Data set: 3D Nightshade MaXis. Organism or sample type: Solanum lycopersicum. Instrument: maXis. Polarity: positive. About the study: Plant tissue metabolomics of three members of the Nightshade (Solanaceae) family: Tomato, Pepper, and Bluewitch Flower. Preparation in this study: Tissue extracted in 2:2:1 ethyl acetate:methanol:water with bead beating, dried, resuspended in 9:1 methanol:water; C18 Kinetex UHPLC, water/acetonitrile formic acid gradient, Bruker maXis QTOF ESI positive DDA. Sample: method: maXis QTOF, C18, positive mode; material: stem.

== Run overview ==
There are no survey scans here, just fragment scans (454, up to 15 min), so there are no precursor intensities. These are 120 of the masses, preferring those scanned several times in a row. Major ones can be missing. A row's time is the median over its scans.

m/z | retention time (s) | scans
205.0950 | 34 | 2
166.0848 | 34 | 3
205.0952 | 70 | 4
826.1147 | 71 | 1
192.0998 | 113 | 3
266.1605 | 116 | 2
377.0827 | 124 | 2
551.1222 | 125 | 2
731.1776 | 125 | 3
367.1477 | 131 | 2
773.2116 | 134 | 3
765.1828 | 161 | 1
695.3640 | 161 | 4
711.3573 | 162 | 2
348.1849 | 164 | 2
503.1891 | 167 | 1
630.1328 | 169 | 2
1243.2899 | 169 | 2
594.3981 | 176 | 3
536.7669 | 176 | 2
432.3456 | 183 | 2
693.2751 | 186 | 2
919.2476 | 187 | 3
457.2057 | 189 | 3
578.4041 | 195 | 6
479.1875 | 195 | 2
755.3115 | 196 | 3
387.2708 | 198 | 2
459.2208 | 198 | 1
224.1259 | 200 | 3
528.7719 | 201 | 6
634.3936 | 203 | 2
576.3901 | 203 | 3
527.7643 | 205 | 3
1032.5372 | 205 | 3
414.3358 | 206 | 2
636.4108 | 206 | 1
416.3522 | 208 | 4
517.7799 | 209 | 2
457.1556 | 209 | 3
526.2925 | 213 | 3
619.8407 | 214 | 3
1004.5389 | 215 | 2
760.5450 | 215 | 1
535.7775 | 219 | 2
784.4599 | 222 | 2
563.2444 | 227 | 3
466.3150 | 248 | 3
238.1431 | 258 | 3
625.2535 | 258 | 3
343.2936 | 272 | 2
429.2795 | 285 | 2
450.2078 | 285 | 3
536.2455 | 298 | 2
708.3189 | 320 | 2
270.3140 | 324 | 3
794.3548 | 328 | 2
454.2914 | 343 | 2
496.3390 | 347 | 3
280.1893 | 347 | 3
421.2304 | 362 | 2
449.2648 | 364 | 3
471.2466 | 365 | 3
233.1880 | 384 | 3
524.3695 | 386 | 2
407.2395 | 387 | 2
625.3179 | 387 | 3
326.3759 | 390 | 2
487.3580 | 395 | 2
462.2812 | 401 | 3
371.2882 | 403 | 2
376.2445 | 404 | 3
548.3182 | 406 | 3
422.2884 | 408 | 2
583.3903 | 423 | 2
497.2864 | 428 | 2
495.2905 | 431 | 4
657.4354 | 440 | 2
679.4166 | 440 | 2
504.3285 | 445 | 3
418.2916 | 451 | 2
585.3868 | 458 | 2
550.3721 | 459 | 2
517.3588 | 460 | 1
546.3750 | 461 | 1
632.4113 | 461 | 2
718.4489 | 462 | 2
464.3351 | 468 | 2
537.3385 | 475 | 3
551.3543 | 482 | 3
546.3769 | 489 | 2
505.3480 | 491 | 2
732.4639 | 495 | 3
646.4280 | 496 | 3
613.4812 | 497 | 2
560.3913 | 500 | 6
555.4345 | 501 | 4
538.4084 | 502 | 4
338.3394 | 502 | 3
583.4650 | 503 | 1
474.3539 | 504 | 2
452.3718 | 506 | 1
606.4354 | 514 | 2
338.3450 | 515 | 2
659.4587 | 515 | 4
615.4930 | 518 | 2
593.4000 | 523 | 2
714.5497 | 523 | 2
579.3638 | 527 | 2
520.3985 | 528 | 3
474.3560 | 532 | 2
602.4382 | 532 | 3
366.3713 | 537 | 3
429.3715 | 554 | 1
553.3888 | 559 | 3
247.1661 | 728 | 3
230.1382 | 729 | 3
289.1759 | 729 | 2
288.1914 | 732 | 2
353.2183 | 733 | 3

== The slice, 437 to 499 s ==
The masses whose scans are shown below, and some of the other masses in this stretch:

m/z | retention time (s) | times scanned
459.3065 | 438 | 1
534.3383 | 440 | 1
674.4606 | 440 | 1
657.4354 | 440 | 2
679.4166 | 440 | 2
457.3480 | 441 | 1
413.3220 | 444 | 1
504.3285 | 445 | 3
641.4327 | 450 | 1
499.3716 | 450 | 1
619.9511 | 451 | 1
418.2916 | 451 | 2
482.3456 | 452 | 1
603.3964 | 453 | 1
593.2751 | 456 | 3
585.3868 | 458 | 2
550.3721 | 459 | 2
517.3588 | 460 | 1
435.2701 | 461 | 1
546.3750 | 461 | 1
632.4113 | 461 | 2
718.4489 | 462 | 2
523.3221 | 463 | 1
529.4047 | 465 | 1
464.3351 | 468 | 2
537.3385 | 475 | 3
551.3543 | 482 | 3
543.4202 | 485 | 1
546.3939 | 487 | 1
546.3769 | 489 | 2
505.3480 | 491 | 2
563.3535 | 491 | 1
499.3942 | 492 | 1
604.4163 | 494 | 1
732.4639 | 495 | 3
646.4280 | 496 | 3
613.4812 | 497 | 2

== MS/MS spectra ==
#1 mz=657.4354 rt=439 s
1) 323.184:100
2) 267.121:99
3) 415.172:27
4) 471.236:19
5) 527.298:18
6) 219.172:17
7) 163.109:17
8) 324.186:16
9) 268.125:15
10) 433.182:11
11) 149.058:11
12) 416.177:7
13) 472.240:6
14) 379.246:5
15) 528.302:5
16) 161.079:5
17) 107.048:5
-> Tentatively CC(C)(C)c1cc(CCC(=O)OCC(CO)(CO)COC(=O)CCc2cc(C(C)(C)C)c(O)c(C(C)(C)C)c2)cc(C(C)(C)C)c1O (C39H60O8, [M+H]+). Likely class: Benzene and substituted derivatives.
Ranked candidates for C39H60O8 [M+H]+:
0.65 CC(C)(C)c1cc(CCC(=O)OCC(CO)(CO)COC(=O)CCc2cc(C(C)(C)C)c(O)c(C(C)(C)C)c2)cc(C(C)(C)C)c1O
0.07 CC(C)(C)c1cc(CCC(=O)OCC(C)(COC(=O)CCc2cc(C(C)(C)C)c(O)c(C(C)(C)C)c2)C(O)O)cc(C(C)(C)C)c1O
0.28 not listed
Peak assignments:
107.048 C7H7O+
149.058 C9H9O2+
161.079 C7H13O4+
163.109 C11H15O+
219.172 C15H23O+
267.121 C14H19O5+
323.184 C18H27O5+
379.246 C22H35O5+
415.172 C23H27O7+
433.182 C23H29O8+
471.236 C27H35O7+
527.298 C31H43O7+

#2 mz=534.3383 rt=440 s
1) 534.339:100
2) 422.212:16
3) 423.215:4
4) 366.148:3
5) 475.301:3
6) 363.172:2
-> Ion formula probably C28H49NNaO7+.
Peak assignments:
363.172 C18H28NaO6+
366.148 C16H25NNaO7+
422.212 C20H33NNaO7+
534.339 C28H49NNaO7+ (precursor)

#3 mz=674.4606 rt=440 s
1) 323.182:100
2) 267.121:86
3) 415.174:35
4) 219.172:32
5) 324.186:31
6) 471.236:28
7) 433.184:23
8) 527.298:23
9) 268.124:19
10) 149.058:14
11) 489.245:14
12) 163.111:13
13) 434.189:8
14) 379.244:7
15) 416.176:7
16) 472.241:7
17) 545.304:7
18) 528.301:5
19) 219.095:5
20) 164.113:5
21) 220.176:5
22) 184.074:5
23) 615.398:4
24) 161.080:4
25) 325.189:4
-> Appears at about the same time as scan 1, and the two masses fit one molecule, C39H60O8, as [M+H]+ there and [M+NH4]+ here. [M+NH4]+ of C39H60O8, probably CC(C)(C)c1cc(CCC(=O)OCC(CO)(CO)COC(=O)CCc2cc(C(C)(C)C)c(O)c(C(C)(C)C)c2)cc(C(C)(C)C)c1O. Likely class: Benzene and substituted derivatives.
Ranked candidates for C39H60O8 [M+NH4]+:
0.75 CC(C)(C)c1cc(CCC(=O)OCC(CO)(CO)COC(=O)CCc2cc(C(C)(C)C)c(O)c(C(C)(C)C)c2)cc(C(C)(C)C)c1O
0.25 not listed
Peak assignments:
149.058 C9H9O2+
161.080 C7H13O4+
219.172 C15H23O+ (piece *Cc1cc(C(C)(C)C)c(O)c(C(C)(C)C)c1)
267.121 C14H19O5+
323.182 C18H27O5+
379.244 C22H35O5+
489.245 C27H37O8+
545.304 C31H45O8+

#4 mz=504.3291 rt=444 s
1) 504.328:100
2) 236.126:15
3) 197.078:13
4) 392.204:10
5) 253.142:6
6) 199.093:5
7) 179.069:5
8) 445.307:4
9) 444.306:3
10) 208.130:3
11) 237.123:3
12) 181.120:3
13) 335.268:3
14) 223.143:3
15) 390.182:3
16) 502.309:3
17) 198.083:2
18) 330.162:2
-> Ion formula probably C27H47NNaO6+. A better scan would help confirm this.
Peak assignments:
179.069 C10H11O3+
181.120 C11H17O2+
199.093 C8H16NaO4+
236.126 C13H18NO3+
253.142 C14H21O4+
330.162 C17H25NNaO4+
504.328 C27H47NNaO6+ (precursor)

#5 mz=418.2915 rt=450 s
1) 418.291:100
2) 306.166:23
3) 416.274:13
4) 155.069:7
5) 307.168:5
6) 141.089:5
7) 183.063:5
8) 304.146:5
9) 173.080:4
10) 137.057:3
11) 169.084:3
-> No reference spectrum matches. Candidate ion formulas, none certain: C25H40NO4+, score 0.19.

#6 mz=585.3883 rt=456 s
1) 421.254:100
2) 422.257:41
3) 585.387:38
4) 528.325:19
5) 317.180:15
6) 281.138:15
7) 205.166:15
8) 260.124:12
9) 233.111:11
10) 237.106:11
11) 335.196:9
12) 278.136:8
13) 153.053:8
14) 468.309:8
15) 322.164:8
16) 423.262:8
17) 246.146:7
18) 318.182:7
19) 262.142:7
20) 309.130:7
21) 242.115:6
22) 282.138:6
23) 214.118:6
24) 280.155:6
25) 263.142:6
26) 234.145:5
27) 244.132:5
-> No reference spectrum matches. Candidate ion formulas, none certain: C34H53N2O6+, score 0.12.

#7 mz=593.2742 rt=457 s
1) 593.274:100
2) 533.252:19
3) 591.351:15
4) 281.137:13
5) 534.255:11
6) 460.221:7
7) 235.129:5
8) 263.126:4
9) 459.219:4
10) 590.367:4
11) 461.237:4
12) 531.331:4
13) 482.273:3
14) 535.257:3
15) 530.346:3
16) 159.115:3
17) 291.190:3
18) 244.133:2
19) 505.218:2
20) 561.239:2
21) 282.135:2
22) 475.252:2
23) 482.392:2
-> Ion formula probably C35H37N4O5+. Likely class: Tetrapyrroles and derivatives.
Peak assignments:
159.115 C12H15+
235.129 C12H17N3O2+•
461.237 C28H33N2O4+
505.218 C31H29N4O3+ (C4H8O2 lost)
533.252 C33H33N4O3+ (C2H4O2 lost)
593.274 C35H37N4O5+ (precursor)

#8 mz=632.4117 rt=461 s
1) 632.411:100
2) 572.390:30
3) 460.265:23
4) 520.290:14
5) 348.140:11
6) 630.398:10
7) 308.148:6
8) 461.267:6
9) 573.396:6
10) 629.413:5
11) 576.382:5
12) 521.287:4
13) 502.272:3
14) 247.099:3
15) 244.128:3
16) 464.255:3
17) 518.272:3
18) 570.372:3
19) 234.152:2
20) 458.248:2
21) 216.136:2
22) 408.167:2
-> Ion formula probably C34H59NNaO8+.
Peak assignments:
216.136 C14H18NO+
244.128 C13H19NNaO2+
308.148 C16H22NO5+
348.140 C16H23NNaO6+
458.248 C24H37NNaO6+
460.265 C24H39NNaO6+
464.255 C23H39NNaO7+
502.272 C26H41NNaO7+
521.287 C26H44NNaO8+•
632.411 C34H59NNaO8+ (precursor)

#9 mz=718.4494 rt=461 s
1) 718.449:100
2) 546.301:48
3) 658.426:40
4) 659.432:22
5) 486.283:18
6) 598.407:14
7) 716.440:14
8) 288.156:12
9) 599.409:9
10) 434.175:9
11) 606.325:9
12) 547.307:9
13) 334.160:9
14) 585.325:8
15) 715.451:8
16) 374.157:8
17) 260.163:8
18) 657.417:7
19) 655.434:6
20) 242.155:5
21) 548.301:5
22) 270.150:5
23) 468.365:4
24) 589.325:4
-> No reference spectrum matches. Candidate ion formulas, none certain: C40H64NO10+, score 0.23. Precursor loses C2H4O2 to 658.426.

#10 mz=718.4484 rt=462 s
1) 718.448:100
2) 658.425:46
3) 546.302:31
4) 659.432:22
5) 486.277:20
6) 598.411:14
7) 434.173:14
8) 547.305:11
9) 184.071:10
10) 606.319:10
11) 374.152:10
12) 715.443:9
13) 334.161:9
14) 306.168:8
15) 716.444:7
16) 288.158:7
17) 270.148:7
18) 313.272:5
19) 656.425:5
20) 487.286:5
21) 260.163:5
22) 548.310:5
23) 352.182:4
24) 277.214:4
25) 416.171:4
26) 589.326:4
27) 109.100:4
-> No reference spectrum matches. No formula scored well. Precursor loses C2H4O2 to 658.425. Fragments with one fitting formula: 109.100 C8H13+.

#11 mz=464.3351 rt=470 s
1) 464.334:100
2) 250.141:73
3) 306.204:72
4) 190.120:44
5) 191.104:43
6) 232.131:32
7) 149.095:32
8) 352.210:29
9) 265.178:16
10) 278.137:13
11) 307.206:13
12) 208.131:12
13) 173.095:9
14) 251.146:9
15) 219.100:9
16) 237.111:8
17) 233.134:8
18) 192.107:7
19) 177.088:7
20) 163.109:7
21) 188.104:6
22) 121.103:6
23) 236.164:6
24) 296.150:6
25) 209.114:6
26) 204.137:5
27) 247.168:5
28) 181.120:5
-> Composition C27H46NO5+; not identified further.
Peak assignments:
149.095 C10H13O+
163.109 C11H15O+
173.095 C12H13O+
181.120 C11H17O2+
188.104 C12H14NO+
190.120 C12H16NO+
191.104 C12H15O2+
204.137 C13H18NO+
208.131 C12H18NO2+
209.114 C12H17O3+
219.100 C13H15O3+
232.131 C14H18NO2+
237.111 C13H17O4+
247.168 C16H23O2+
250.141 C14H20NO3+
265.178 C16H25O3+
278.137 C15H20NO4+
306.204 C18H28NO3+
352.210 C19H30NO5+
464.334 C27H46NO5+ (precursor)

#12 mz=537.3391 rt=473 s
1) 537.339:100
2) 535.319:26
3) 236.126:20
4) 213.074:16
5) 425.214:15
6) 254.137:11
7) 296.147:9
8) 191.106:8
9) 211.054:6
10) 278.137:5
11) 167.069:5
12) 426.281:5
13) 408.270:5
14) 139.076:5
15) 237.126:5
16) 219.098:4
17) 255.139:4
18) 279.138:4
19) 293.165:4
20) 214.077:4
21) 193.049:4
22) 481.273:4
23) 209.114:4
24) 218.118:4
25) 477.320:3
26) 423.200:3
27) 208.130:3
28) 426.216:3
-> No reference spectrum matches. No formula scored well. Precursor loses C4H8 to 481.273.

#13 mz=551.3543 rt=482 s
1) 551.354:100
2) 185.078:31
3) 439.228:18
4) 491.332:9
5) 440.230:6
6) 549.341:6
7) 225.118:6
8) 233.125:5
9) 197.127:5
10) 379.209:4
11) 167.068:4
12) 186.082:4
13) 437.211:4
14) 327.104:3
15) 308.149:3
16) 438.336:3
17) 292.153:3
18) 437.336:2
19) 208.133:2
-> C29H52NaO8+; most likely C29H52O8 as [M+Na]+. No structure assigned. A better scan would help confirm this.
Peak assignments:
167.068 C9H11O3+
185.078 C9H13O4+
437.211 C21H34NaO8+
439.228 C21H36NaO8+
551.354 C29H52NaO8+ (precursor)

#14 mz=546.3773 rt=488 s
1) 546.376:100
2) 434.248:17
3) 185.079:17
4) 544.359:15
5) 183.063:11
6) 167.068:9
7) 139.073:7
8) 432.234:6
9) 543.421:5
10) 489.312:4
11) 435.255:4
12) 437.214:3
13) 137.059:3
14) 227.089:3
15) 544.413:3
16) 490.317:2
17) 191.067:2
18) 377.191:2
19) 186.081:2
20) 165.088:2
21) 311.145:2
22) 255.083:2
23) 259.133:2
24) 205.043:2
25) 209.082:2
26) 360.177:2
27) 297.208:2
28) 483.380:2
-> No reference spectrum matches. Candidate ion formulas, none certain: C32H52NO6+, score 0.59. Under C32H52NO6+: assigned product ions: 434.248 C24H36NO6+, 432.234 C24H34NO6+, 377.191 C21H29O6+, 360.177 C20H26NO5+, 311.145 C16H23O6+, 255.083 C12H15O6+, 227.089 C11H15O5+, 191.067 C11H11O3+, 185.079 C9H13O4+, 183.063 C9H11O4+, 167.068 C9H11O3+, 139.073 C8H11O2+, 137.059 C8H9O2+.

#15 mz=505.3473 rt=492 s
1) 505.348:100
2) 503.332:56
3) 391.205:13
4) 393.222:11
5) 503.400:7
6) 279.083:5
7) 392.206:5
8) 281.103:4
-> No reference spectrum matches. Candidate ion formulas, none certain: C30H49O6+, score 0.15; C34H49OS+, score 0.11.

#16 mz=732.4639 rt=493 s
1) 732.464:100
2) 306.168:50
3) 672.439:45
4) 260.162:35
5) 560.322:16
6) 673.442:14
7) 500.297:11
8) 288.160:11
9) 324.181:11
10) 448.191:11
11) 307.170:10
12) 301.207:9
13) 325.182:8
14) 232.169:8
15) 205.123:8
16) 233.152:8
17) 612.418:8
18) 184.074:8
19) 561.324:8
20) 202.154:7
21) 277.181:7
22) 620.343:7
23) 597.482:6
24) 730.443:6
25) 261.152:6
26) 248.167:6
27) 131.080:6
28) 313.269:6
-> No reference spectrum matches. No formula scored well. Precursor loses C2H4O2 to 672.439. Fragments with one fitting formula: 131.080 C5H11N2O2+.

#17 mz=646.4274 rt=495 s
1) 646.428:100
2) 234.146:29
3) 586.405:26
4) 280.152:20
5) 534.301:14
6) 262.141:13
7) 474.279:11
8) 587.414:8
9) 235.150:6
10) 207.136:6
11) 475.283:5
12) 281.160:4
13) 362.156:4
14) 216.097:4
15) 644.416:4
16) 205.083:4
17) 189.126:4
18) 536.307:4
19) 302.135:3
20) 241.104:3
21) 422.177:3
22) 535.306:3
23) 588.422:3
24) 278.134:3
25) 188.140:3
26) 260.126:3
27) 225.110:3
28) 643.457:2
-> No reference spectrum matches. Candidate ion formulas, none certain: C37H60NO8+, score 0.20; C35H61NNaO8+, score 0.11. Precursor loses C2H4O2 to 586.405.

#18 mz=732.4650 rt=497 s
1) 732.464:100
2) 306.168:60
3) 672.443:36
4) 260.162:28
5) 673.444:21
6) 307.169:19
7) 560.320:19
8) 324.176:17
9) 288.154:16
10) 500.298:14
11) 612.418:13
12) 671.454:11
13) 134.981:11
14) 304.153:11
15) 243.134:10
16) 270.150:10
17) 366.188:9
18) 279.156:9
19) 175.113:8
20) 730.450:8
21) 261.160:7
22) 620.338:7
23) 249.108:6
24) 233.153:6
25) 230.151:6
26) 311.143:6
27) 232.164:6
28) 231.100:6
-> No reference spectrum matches. No formula scored well. Precursor loses C2H4O2 to 672.443.

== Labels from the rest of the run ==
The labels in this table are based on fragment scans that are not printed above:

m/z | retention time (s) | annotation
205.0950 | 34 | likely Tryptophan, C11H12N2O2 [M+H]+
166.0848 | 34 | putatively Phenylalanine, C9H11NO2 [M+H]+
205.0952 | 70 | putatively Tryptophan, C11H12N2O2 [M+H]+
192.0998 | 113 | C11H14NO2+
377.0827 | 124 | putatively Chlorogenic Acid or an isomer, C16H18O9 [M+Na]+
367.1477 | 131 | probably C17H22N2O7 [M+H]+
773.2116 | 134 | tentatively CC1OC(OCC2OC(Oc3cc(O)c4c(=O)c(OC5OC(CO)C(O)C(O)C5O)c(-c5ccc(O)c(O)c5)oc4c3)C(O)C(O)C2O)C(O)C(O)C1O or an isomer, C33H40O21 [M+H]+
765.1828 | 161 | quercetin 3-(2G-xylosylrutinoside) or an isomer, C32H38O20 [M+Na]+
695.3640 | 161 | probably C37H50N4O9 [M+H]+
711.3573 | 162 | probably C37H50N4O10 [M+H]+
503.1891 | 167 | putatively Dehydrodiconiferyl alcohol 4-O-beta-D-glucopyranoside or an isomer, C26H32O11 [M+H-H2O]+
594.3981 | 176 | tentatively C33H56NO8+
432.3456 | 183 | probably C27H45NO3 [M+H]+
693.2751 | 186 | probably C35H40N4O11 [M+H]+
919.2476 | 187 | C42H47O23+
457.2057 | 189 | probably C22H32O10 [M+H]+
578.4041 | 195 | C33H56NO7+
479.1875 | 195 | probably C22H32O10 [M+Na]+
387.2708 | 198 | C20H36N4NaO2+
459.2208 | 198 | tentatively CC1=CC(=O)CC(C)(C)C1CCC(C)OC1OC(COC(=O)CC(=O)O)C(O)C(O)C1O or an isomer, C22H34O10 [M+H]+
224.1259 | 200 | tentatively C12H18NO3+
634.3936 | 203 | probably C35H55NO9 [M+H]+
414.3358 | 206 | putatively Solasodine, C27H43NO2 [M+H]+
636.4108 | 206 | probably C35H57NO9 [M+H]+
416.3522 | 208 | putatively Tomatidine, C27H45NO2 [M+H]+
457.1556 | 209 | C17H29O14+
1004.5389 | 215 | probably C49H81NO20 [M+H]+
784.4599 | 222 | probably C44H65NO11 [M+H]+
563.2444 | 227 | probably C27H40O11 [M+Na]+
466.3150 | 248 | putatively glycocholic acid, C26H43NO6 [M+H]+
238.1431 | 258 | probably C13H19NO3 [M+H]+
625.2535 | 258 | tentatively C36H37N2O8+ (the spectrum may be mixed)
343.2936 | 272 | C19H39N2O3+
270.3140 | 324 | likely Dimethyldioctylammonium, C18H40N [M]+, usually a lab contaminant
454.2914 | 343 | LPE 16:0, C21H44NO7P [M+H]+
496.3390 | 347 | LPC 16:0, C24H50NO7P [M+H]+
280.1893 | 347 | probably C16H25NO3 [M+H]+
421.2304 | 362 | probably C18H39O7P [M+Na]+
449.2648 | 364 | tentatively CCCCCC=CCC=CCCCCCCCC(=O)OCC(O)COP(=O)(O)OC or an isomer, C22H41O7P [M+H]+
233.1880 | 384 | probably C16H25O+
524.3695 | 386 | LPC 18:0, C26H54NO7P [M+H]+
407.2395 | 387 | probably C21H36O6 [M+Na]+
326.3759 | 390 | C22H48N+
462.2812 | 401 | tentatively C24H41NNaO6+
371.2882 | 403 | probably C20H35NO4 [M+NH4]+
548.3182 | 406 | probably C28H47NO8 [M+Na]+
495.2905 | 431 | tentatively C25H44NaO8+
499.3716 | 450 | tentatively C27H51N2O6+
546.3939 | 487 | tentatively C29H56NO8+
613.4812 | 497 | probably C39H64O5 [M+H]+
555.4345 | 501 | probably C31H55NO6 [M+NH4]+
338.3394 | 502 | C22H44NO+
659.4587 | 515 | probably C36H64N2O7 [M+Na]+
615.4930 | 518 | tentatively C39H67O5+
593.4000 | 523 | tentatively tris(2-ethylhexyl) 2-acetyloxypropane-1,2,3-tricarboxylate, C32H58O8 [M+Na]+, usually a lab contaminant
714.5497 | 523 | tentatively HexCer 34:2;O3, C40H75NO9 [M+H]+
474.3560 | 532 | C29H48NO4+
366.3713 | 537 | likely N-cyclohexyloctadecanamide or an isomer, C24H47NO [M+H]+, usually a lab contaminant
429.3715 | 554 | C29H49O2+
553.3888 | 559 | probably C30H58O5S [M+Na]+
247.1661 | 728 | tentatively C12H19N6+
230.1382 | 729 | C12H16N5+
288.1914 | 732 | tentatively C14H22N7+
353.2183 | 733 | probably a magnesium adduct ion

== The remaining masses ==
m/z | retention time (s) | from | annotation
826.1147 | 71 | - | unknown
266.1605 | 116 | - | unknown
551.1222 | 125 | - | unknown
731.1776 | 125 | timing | probably [2M+Na]+ of the molecule that gives 377.0827 (putatively Chlorogenic Acid or an isomer)
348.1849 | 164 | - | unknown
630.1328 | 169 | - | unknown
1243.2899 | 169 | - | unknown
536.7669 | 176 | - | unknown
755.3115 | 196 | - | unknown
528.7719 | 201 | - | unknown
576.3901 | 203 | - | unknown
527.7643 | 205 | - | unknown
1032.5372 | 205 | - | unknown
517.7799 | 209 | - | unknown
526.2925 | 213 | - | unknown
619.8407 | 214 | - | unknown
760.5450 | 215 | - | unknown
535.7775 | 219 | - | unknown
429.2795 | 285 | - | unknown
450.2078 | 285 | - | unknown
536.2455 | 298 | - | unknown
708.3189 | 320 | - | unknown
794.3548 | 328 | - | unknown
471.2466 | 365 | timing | probably [M+Na]+ of the molecule that gives 449.2648 (tentatively CCCCCC=CCC=CCCCCCCCC(=O)OCC(O)COP(=O)(O)OC or an isomer)
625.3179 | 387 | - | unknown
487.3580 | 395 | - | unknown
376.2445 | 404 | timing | probably [M+Na]+ of the molecule that gives 371.2882 (C20H35NO4)
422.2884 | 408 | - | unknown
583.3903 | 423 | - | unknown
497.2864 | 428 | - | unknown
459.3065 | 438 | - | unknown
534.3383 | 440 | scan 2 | tentatively C28H49NNaO7+
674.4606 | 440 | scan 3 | likely CC(C)(C)c1cc(CCC(=O)OCC(CO)(CO)COC(=O)CCc2cc(C(C)(C)C)c(O)c(C(C)(C)C)c2)cc(C(C)(C)C)c1O, C39H60O8 [M+NH4]+, usually a lab contaminant
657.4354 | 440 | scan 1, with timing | probably [M+H]+ of the molecule that gives 674.4606 (C39H60O8), usually a lab contaminant
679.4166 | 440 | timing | probably [M+Na]+ of the molecule that gives 674.4606 (C39H60O8), usually a lab contaminant
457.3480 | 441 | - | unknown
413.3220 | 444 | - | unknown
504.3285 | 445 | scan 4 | tentatively C27H47NNaO6+
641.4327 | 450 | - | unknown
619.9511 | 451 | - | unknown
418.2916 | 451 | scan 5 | unknown
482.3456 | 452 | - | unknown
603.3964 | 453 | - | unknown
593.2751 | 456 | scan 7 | tentatively C35H37N4O5+
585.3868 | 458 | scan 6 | unknown
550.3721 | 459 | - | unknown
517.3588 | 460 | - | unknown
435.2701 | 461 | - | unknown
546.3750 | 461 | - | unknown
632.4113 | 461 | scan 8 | tentatively C34H59NNaO8+
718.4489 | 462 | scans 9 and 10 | unknown
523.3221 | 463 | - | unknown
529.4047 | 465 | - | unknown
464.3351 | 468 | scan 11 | C27H46NO5+
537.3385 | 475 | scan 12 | unknown
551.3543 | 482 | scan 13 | probably C29H52O8 [M+Na]+
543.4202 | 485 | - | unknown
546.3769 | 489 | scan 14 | unknown
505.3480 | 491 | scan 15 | unknown
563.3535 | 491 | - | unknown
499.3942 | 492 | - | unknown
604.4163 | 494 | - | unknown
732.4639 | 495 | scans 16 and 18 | unknown
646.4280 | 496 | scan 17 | unknown
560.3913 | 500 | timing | probably [M+Na]+ of the molecule that gives 555.4345 (C31H55NO6)
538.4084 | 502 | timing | probably [M+H]+ of the molecule that gives 555.4345 (C31H55NO6)
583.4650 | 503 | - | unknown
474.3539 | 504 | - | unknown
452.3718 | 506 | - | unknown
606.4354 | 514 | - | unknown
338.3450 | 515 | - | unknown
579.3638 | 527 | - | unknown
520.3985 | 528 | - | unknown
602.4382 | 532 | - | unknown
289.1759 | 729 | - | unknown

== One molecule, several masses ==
- At 124 s, 2 masses probably come from one molecule, putatively Chlorogenic Acid or an isomer (C16H18O9): 377.0827 [M+Na]+ and 731.1776 [2M+Na]+.
- At 364 s, 2 masses probably come from one molecule, tentatively CCCCCC=CCC=CCCCCCCCC(=O)OCC(O)COP(=O)(O)OC or an isomer (C22H41O7P): 449.2648 [M+H]+ and 471.2466 [M+Na]+.
- At 403 s, 2 masses probably come from one molecule, C20H35NO4: 371.2882 [M+NH4]+ and 376.2445 [M+Na]+.
- At 440 s, 3 masses probably come from one molecule, likely CC(C)(C)c1cc(CCC(=O)OCC(CO)(CO)COC(=O)CCc2cc(C(C)(C)C)c(O)c(C(C)(C)C)c2)cc(C(C)(C)C)c1O (C39H60O8), usually a lab contaminant: 674.4606 [M+NH4]+, 657.4354 [M+H]+ and 679.4166 [M+Na]+.
- At 501 s, 3 masses probably come from one molecule, C31H55NO6: 555.4345 [M+NH4]+, 538.4084 [M+H]+ and 560.3913 [M+Na]+.